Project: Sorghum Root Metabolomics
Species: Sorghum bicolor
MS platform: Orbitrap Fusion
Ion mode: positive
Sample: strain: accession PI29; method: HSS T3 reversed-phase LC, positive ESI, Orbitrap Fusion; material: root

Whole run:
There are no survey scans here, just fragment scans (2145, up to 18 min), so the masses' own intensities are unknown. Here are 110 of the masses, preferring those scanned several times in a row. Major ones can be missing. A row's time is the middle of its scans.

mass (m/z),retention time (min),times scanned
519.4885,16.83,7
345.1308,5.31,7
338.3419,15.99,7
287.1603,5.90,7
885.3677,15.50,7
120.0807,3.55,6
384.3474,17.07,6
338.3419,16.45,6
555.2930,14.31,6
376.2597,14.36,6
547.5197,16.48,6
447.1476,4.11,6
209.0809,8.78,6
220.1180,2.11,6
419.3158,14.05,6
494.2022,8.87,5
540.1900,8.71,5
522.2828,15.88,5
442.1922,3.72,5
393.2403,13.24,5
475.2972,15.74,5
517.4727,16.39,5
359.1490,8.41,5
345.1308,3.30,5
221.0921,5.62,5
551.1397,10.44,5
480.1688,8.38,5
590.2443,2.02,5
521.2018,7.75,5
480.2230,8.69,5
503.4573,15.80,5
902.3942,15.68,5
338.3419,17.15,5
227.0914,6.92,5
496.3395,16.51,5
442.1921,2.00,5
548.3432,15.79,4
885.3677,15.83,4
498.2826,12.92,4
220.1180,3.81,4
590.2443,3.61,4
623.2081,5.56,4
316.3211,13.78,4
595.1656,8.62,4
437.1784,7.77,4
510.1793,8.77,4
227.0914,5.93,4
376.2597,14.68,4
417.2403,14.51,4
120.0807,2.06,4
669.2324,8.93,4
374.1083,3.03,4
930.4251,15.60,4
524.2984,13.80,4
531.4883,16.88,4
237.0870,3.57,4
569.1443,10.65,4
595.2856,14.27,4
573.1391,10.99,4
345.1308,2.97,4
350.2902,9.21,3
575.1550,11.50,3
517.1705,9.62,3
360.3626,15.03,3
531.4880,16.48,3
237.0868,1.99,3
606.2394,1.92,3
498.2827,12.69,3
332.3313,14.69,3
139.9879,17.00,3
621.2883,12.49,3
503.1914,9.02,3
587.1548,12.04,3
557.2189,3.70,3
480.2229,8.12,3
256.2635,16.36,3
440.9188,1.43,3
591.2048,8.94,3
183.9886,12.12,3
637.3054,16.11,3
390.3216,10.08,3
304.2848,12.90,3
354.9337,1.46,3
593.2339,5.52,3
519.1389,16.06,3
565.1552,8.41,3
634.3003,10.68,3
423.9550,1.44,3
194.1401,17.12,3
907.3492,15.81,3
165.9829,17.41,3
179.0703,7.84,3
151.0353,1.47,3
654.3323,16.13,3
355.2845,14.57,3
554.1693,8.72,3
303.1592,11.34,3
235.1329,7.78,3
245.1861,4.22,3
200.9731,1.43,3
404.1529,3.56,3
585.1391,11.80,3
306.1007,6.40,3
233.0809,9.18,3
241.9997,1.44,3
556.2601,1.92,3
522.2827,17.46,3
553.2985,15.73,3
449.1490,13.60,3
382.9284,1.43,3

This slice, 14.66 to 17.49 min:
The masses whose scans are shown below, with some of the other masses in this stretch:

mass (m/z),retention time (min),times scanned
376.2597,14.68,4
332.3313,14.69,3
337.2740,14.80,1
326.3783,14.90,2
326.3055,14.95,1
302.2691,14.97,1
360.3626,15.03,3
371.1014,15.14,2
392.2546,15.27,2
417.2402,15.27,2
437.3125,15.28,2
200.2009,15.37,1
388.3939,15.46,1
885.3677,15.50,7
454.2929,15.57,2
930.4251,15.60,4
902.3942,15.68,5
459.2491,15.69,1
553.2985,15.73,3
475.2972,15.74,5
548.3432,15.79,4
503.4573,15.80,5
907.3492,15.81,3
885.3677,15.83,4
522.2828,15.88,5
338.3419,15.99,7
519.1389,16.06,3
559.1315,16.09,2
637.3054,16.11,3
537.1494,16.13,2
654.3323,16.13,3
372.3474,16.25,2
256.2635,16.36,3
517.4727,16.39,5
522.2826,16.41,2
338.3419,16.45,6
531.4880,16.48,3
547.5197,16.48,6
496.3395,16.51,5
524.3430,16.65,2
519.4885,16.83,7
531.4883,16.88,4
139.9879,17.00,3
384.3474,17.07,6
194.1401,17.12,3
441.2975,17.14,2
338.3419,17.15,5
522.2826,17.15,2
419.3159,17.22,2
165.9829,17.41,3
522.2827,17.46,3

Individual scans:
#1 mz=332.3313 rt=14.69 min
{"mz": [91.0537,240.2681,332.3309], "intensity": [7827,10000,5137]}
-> Composition C23H42N+; not identified further. (p = 1.00). Likely class: Benzene and substituted derivatives.
Fragment ions:
332.3309: C23H42N+ (precursor)
240.2681: C16H34N+ loss of C7H8
91.0537: C7H7+

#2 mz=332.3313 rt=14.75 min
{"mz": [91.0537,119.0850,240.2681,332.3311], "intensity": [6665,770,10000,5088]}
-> [M]+ of C23H42N: Benzyl-dimethyl-tetradecylammonium, CCCCCCCCCCCCCC[N+](C)(C)Cc1ccccc1, or an isomer much like it. (p = 0.98). Likely class: Benzene and substituted derivatives.
Fragment ions:
332.3311: C23H42N+ (precursor)
240.2681: C16H34N+ loss of C7H8
119.0850: C9H11+
91.0537: C7H7+

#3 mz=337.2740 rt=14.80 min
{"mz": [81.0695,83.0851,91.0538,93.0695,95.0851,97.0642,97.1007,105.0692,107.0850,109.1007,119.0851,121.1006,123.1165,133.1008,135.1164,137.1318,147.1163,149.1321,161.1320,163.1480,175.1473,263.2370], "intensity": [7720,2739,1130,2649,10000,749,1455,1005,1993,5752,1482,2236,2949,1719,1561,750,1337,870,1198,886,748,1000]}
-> Composition C21H37O3+; not identified further. (p = 1.00).
Fragment ions:
263.2370: C18H31O+ loss of C3H6O2
175.1473: C13H19+ loss of C8H18O3
163.1480: C12H19+ loss of C9H18O3
161.1320: C12H17+ loss of C9H20O3
149.1321: C11H17+ loss of C10H20O3
147.1163: C11H15+ loss of C10H22O3
137.1318: C10H17+
135.1164: C10H15+
133.1008: C10H13+
123.1165: C9H15+
121.1006: C9H13+
119.0851: C9H11+
109.1007: C8H13+
107.0850: C8H11+
105.0692: C8H9+
97.1007: C7H13+
97.0642: C6H9O+
95.0851: C7H11+
93.0695: C7H9+
91.0538: C7H7+
83.0851: C6H11+
81.0695: C6H9+

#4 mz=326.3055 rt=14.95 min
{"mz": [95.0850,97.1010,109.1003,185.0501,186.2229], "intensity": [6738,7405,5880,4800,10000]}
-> Composition C20H40NO2+; not identified further. (p = 1.00).
Fragment ions:
109.1003: C8H13+
97.1010: C7H13+
95.0850: C7H11+

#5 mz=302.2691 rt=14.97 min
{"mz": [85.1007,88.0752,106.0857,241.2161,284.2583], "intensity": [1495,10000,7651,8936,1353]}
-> Ion C17H36NO3+, likely [M+H]+ of C17H35NO3; structure open. (p = 1.00). Likely class: Fatty Acyls.
Fragment ions:
284.2583: C17H34NO2+ loss of H2O
241.2161: C15H29O2+ loss of C2H7NO
106.0857: C4H12NO2+ loss of C13H24O
88.0752: C4H10NO+
85.1007: C6H13+
Chance of each structure for C17H35NO3 [M+H]+:
48% N,N-bis(2-hydroxyethyl)tridecanamide, CCCCCCCCCCCCC(=O)N(CCO)CCO
6% 2-(2-hydroxyethylamino)ethyl tridecanoate, CCCCCCCCCCCCC(=O)OCCNCCO
46% none of these

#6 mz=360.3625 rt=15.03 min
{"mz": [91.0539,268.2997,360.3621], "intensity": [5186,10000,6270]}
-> [M]+ of C25H46N: Cetalkonium, CCCCCCCCCCCCCCCC[N+](C)(C)Cc1ccccc1, or an isomer much like it. (p = 0.96).
Fragment ions:
360.3621: C25H46N+ (precursor)
268.2997: C18H38N+ loss of C7H8
91.0539: C7H7+

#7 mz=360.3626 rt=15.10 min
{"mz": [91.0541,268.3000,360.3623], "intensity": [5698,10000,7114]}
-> [M]+ of C25H46N: Cetalkonium, CCCCCCCCCCCCCCCC[N+](C)(C)Cc1ccccc1, or an isomer much like it. (p = 0.96). Likely class: Benzene and substituted derivatives.
Fragment ions:
360.3623: C25H46N+ (precursor)
268.3000: C18H38N+ loss of C7H8
91.0541: C7H7+

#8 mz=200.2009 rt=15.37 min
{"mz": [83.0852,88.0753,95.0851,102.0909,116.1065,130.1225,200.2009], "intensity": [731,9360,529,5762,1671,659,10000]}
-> Ion C12H26NO+, likely [M+H]+ of C12H25NO; structure open. (p = 0.98).
Fragment ions:
200.2009: C12H26NO+ (precursor)
130.1225: C7H16NO+ loss of C5H10
116.1065: C6H14NO+ loss of C6H12
102.0909: C5H12NO+ loss of C7H14
95.0851: C7H11+
88.0753: C4H10NO+ loss of C8H16
83.0852: C6H11+ loss of C6H15NO
Chance of each structure for C12H25NO [M+H]+:
44% Dodecanamide, CCCCCCCCCCCC(N)=O
5% N,N-Dimethyldecanamide, CCCCCCCCCC(=O)N(C)C
51% none of these

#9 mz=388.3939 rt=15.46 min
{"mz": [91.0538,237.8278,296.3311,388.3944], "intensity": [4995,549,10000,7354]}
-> Composition C27H50N+; not identified further. (p = 1.00). Likely class: Benzene and substituted derivatives.
Fragment ions:
388.3944: C27H50N+ (precursor)
296.3311: C20H42N+ loss of C7H8
91.0538: C7H7+

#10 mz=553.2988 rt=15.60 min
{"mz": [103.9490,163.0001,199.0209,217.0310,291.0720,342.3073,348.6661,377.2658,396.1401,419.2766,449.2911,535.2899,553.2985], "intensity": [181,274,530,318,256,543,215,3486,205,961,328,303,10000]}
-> Ion C27H46NaO10+, likely [M+Na]+ of C27H46O10; structure open. (p = 0.96).
Fragment ions:
553.2985: C27H46NaO10+ (precursor)
419.2766: C23H40NaO5+ loss of C4H6O5
377.2658: C21H38NaO4+ loss of C6H8O6
217.0310: C6H10NaO7+
199.0209: C6H8NaO6+
163.0001: C6H4NaO4+
Chance of each structure for C27H46O10 [M+Na]+:
20% CCCCCC=CCC=CCCCCCCCC(=O)OCC(O)COC1OC(C(=O)O)C(O)C(O)C1O
80% none of these

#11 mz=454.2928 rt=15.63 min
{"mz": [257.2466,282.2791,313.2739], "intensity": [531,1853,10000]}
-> LPE 16:0, C21H44NO7P, [M+H]+; lysophosphatidylethanolamine by its class-specific fragments.
Fragment ions:
282.2791: C18H36NO+ loss of C3H9O6P
257.2466: C16H33O2+ loss of C5H12NO5P

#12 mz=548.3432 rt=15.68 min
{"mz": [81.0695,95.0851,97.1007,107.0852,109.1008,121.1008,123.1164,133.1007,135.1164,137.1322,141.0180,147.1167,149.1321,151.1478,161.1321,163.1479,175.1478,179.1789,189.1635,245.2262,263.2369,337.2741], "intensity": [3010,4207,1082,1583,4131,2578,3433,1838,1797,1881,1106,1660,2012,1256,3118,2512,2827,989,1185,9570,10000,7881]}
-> Comes out with scan 10, and the two masses fit one molecule, C27H46O10, as [M+Na]+ there and [M+NH4]+ here. That would make the ion C27H50NO10+.
Fragment ions:
263.2369: C18H31O+
245.2262: C18H29+
189.1635: C14H21+
179.1789: C13H23+
175.1478: C13H19+
163.1479: C12H19+
161.1321: C12H17+
151.1478: C11H19+
149.1321: C11H17+
147.1167: C11H15+
141.0180: C6H5O4+
137.1322: C10H17+
135.1164: C10H15+
133.1007: C10H13+
123.1164: C9H15+
121.1008: C9H13+
109.1008: C8H13+
107.0852: C8H11+
97.1007: C7H13+
95.0851: C7H11+
81.0695: C6H9+

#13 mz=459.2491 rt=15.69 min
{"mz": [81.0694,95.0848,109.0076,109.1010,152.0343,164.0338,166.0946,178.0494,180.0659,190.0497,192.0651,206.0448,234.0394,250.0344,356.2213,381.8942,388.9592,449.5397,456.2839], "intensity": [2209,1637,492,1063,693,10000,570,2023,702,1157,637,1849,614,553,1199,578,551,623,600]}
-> Ion C25H35N2O6+, likely [M+H]+ of C25H34N2O6; structure open. (p = 0.95).
Fragment ions:
356.2213: C22H30NO3+ loss of C3H5NO3
250.0344: C11H8NO6+
234.0394: C11H8NO5+
206.0448: C10H8NO4+
192.0651: C10H10NO3+
190.0497: C10H8NO3+
180.0659: C9H10NO3+
178.0494: C9H8NO3+
164.0338: C8H6NO3+
152.0343: C7H6NO3+
109.1010: C8H13+
95.0848: C7H11+
81.0694: C6H9+

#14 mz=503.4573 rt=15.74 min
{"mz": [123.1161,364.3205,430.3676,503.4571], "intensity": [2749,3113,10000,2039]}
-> Ion C32H59N2O2+; neutral C32H58N2O2, RDBE 5; structure open.
Fragment ions:
503.4571: C32H59N2O2+ (precursor)
430.3676: C28H48NO2+ loss of C4H11N
364.3205: C23H42NO2+ loss of C9H17N
123.1161: C9H15+

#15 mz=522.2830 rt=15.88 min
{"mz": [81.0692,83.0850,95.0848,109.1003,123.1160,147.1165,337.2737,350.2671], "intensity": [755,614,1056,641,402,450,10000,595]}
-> Composition C24H45NO9P+; not identified further. (p = 1.00).
Fragment ions:
350.2671: C21H36NO3+ loss of C3H9O6P
337.2737: C21H37O3+ loss of C3H8NO6P
147.1165: C11H15+
123.1160: C9H15+
109.1003: C8H13+
95.0848: C7H11+
83.0850: C6H11+
81.0692: C6H9+

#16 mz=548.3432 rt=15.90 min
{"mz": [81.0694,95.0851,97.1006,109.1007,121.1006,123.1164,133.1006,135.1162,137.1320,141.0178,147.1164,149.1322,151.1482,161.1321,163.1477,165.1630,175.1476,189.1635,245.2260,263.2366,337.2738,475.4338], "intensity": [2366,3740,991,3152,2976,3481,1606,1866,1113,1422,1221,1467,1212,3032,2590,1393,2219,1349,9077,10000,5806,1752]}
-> This mass peaks at the same time as that of scan 10, and the two masses fit one molecule, C27H46O10, as [M+Na]+ there and [M+NH4]+ here. That would make the ion C27H50NO10+.
Fragment ions:
263.2366: C18H31O+
245.2260: C18H29+
189.1635: C14H21+
175.1476: C13H19+
165.1630: C12H21+
163.1477: C12H19+
161.1321: C12H17+
151.1482: C11H19+
149.1322: C11H17+
147.1164: C11H15+
141.0178: C6H5O4+
137.1320: C10H17+
135.1162: C10H15+
133.1006: C10H13+
123.1164: C9H15+
121.1006: C9H13+
109.1007: C8H13+
97.1006: C7H13+
95.0851: C7H11+
81.0694: C6H9+

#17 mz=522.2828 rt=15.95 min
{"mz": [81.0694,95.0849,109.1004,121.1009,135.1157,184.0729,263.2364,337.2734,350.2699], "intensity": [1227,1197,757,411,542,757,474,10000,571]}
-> Composition C24H45NO9P+; not identified further. (p = 1.00). Likely class: Glycerophospholipids.
Fragment ions:
337.2734: C21H37O3+ loss of C3H8NO6P
263.2364: C18H31O+
184.0729: C5H15NO4P+
135.1157: C10H15+
121.1009: C9H13+
109.1004: C8H13+
95.0849: C7H11+
81.0694: C6H9+

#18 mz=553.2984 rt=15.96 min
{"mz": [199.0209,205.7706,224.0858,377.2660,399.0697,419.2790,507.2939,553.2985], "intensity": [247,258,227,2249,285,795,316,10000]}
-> Ion C27H46NaO10+, likely [M+Na]+ of C27H46O10; structure open. (p = 0.95).
Fragment ions:
553.2985: C27H46NaO10+ (precursor)
419.2790: C25H39O5+
377.2660: C21H38NaO4+ loss of C6H8O6
199.0209: C6H8NaO6+
Chance of each structure for C27H46O10 [M+Na]+:
20% CCCCCC=CCC=CCCCCCCCC(=O)OCC(O)COC1OC(C(=O)O)C(O)C(O)C1O
80% none of these

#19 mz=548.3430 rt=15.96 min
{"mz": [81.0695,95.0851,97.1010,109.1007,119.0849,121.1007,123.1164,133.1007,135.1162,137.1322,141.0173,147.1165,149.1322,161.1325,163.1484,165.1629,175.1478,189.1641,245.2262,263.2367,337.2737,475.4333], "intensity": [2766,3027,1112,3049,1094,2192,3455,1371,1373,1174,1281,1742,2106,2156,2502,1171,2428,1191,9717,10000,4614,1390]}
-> This mass peaks at the same time as that of scan 10, and together they fit one molecule, C27H46O10, as [M+Na]+ there and [M+NH4]+ here. So this ion is probably C27H50NO10+.
Fragment ions:
337.2737: C21H37O3+
263.2367: C18H31O+
245.2262: C18H29+
189.1641: C14H21+
175.1478: C13H19+
165.1629: C12H21+
163.1484: C12H19+
161.1325: C12H17+
149.1322: C11H17+
147.1165: C11H15+
141.0173: C6H5O4+
137.1322: C10H17+
135.1162: C10H15+
133.1007: C10H13+
123.1164: C9H15+
121.1007: C9H13+
119.0849: C9H11+
109.1007: C8H13+
97.1010: C7H13+
95.0851: C7H11+
81.0695: C6H9+

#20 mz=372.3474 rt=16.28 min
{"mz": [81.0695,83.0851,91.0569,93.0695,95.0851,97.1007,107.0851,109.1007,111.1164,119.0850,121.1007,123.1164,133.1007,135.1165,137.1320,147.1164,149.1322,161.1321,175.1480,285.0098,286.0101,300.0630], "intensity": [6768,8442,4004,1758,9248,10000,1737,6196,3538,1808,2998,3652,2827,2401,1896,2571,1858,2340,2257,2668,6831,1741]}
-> Composition C22H46NO3+; not identified further. (p = 0.99).
Fragment ions:
175.1480: C13H19+
161.1321: C12H17+
149.1322: C11H17+
147.1164: C11H15+
137.1320: C10H17+
135.1165: C10H15+
133.1007: C10H13+
123.1164: C9H15+
121.1007: C9H13+
119.0850: C9H11+
111.1164: C8H15+
109.1007: C8H13+
107.0851: C8H11+
97.1007: C7H13+
95.0851: C7H11+
93.0695: C7H9+
83.0851: C6H11+
81.0695: C6H9+

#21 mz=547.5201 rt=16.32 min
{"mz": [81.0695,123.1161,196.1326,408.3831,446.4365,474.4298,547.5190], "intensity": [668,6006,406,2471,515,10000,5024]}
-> Composition C35H67N2O2+; not identified further. (p = 0.93).
Fragment ions:
547.5190: C35H67N2O2+ (precursor)
474.4298: C31H56NO2+ loss of C4H11N
408.3831: C26H50NO2+ loss of C9H17N
196.1326: C11H18NO2+
123.1161: C9H15+
81.0695: C6H9+

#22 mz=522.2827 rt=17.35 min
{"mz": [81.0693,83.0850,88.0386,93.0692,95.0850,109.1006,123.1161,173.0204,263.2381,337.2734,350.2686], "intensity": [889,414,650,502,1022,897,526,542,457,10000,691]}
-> Composition C24H45NO9P+; not identified further. (p = 1.00). Likely class: Glycerophospholipids.
Fragment ions:
350.2686: C21H36NO3+ loss of C3H9O6P
337.2734: C21H37O3+ loss of C3H8NO6P
173.0204: C3H10O6P+
123.1161: C9H15+
109.1006: C8H13+
95.0850: C7H11+
93.0692: C7H9+
88.0386: C3H6NO2+
83.0850: C6H11+
81.0693: C6H9+

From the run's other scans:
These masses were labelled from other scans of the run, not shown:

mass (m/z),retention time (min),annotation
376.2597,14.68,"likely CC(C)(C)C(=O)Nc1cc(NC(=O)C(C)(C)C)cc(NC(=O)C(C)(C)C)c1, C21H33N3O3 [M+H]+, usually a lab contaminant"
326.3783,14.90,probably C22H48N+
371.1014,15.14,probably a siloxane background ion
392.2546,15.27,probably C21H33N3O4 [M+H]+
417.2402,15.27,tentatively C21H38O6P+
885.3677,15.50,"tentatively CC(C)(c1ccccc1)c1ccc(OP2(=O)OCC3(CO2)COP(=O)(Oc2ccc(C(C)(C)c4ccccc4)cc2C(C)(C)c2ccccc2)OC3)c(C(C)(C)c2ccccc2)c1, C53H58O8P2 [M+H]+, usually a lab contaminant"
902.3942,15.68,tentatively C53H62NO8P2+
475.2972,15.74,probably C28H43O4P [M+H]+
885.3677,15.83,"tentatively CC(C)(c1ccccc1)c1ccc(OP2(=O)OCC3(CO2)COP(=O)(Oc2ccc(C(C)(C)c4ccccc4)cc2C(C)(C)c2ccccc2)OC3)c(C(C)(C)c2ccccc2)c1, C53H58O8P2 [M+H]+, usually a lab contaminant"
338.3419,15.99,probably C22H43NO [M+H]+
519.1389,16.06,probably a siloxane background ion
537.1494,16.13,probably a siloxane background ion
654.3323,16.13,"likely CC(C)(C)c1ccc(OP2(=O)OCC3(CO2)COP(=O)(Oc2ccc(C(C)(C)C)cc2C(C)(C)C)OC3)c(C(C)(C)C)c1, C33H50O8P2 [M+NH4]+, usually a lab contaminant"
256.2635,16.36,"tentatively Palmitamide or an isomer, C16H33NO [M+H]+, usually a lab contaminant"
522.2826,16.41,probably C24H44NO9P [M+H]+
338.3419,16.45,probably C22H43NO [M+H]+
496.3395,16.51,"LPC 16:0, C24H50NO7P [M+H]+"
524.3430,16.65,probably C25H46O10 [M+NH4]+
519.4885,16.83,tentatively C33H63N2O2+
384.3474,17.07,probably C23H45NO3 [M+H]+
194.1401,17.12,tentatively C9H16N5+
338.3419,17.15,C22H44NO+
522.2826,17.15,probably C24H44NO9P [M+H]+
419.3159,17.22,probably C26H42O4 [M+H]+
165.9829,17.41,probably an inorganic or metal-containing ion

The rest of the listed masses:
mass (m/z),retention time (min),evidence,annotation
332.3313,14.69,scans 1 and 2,"Benzyl-dimethyl-tetradecylammonium or an isomer, C23H42N [M]+, usually a lab contaminant"
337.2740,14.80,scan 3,C21H37O3+
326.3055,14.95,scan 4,C20H40NO2+
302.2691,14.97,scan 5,probably C17H35NO3 [M+H]+
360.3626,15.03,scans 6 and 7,"Cetalkonium or an isomer, C25H46N [M]+, usually a lab contaminant"
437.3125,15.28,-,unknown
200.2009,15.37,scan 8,probably C12H25NO [M+H]+
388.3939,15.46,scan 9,C27H50N+
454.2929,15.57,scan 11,"LPE 16:0, C21H44NO7P [M+H]+"
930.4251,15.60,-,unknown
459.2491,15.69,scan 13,probably C25H34N2O6 [M+H]+
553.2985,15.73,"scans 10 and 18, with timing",probably [M+Na]+ of the molecule that gives 548.3432 (C27H46O10)
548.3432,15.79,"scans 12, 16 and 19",probably C27H46O10 [M+NH4]+
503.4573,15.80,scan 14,C32H59N2O2+
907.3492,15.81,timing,"probably [M+Na]+ of the molecule that gives 885.3677 (C53H58O8P2), usually a lab contaminant"
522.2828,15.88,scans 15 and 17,C24H45NO9P+
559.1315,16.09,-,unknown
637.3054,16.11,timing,"probably [M+H]+ of the molecule that gives 654.3323 (C33H50O8P2), usually a lab contaminant"
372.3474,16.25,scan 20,C22H46NO3+
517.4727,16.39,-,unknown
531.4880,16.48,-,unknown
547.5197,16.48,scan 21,C35H67N2O2+
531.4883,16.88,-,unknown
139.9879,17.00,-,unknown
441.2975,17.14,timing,probably [M+Na]+ of the molecule that gives 419.3159 (C26H42O4)
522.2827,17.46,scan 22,C24H45NO9P+

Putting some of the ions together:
- At 15.79 min, 2 masses probably come from one molecule, C27H46O10: 548.3432 [M+NH4]+ and 553.2985 [M+Na]+.
- At 15.83 min, 2 masses probably come from one molecule, tentatively CC(C)(c1ccccc1)c1ccc(OP2(=O)OCC3(CO2)COP(=O)(Oc2ccc(C(C)(C)c4ccccc4)cc2C(C)(C)c2ccccc2)OC3)c(C(C)(C)c2ccccc2)c1 (C53H58O8P2), usually a lab contaminant: 885.3677 [M+H]+ and 907.3492 [M+Na]+.
- At 16.13 min, 2 masses probably come from one molecule, likely CC(C)(C)c1ccc(OP2(=O)OCC3(CO2)COP(=O)(Oc2ccc(C(C)(C)C)cc2C(C)(C)C)OC3)c(C(C)(C)C)c1 (C33H50O8P2), usually a lab contaminant: 654.3323 [M+NH4]+ and 637.3054 [M+H]+.
- At 17.22 min, 2 masses probably come from one molecule, C26H42O4: 419.3159 [M+H]+ and 441.2975 [M+Na]+.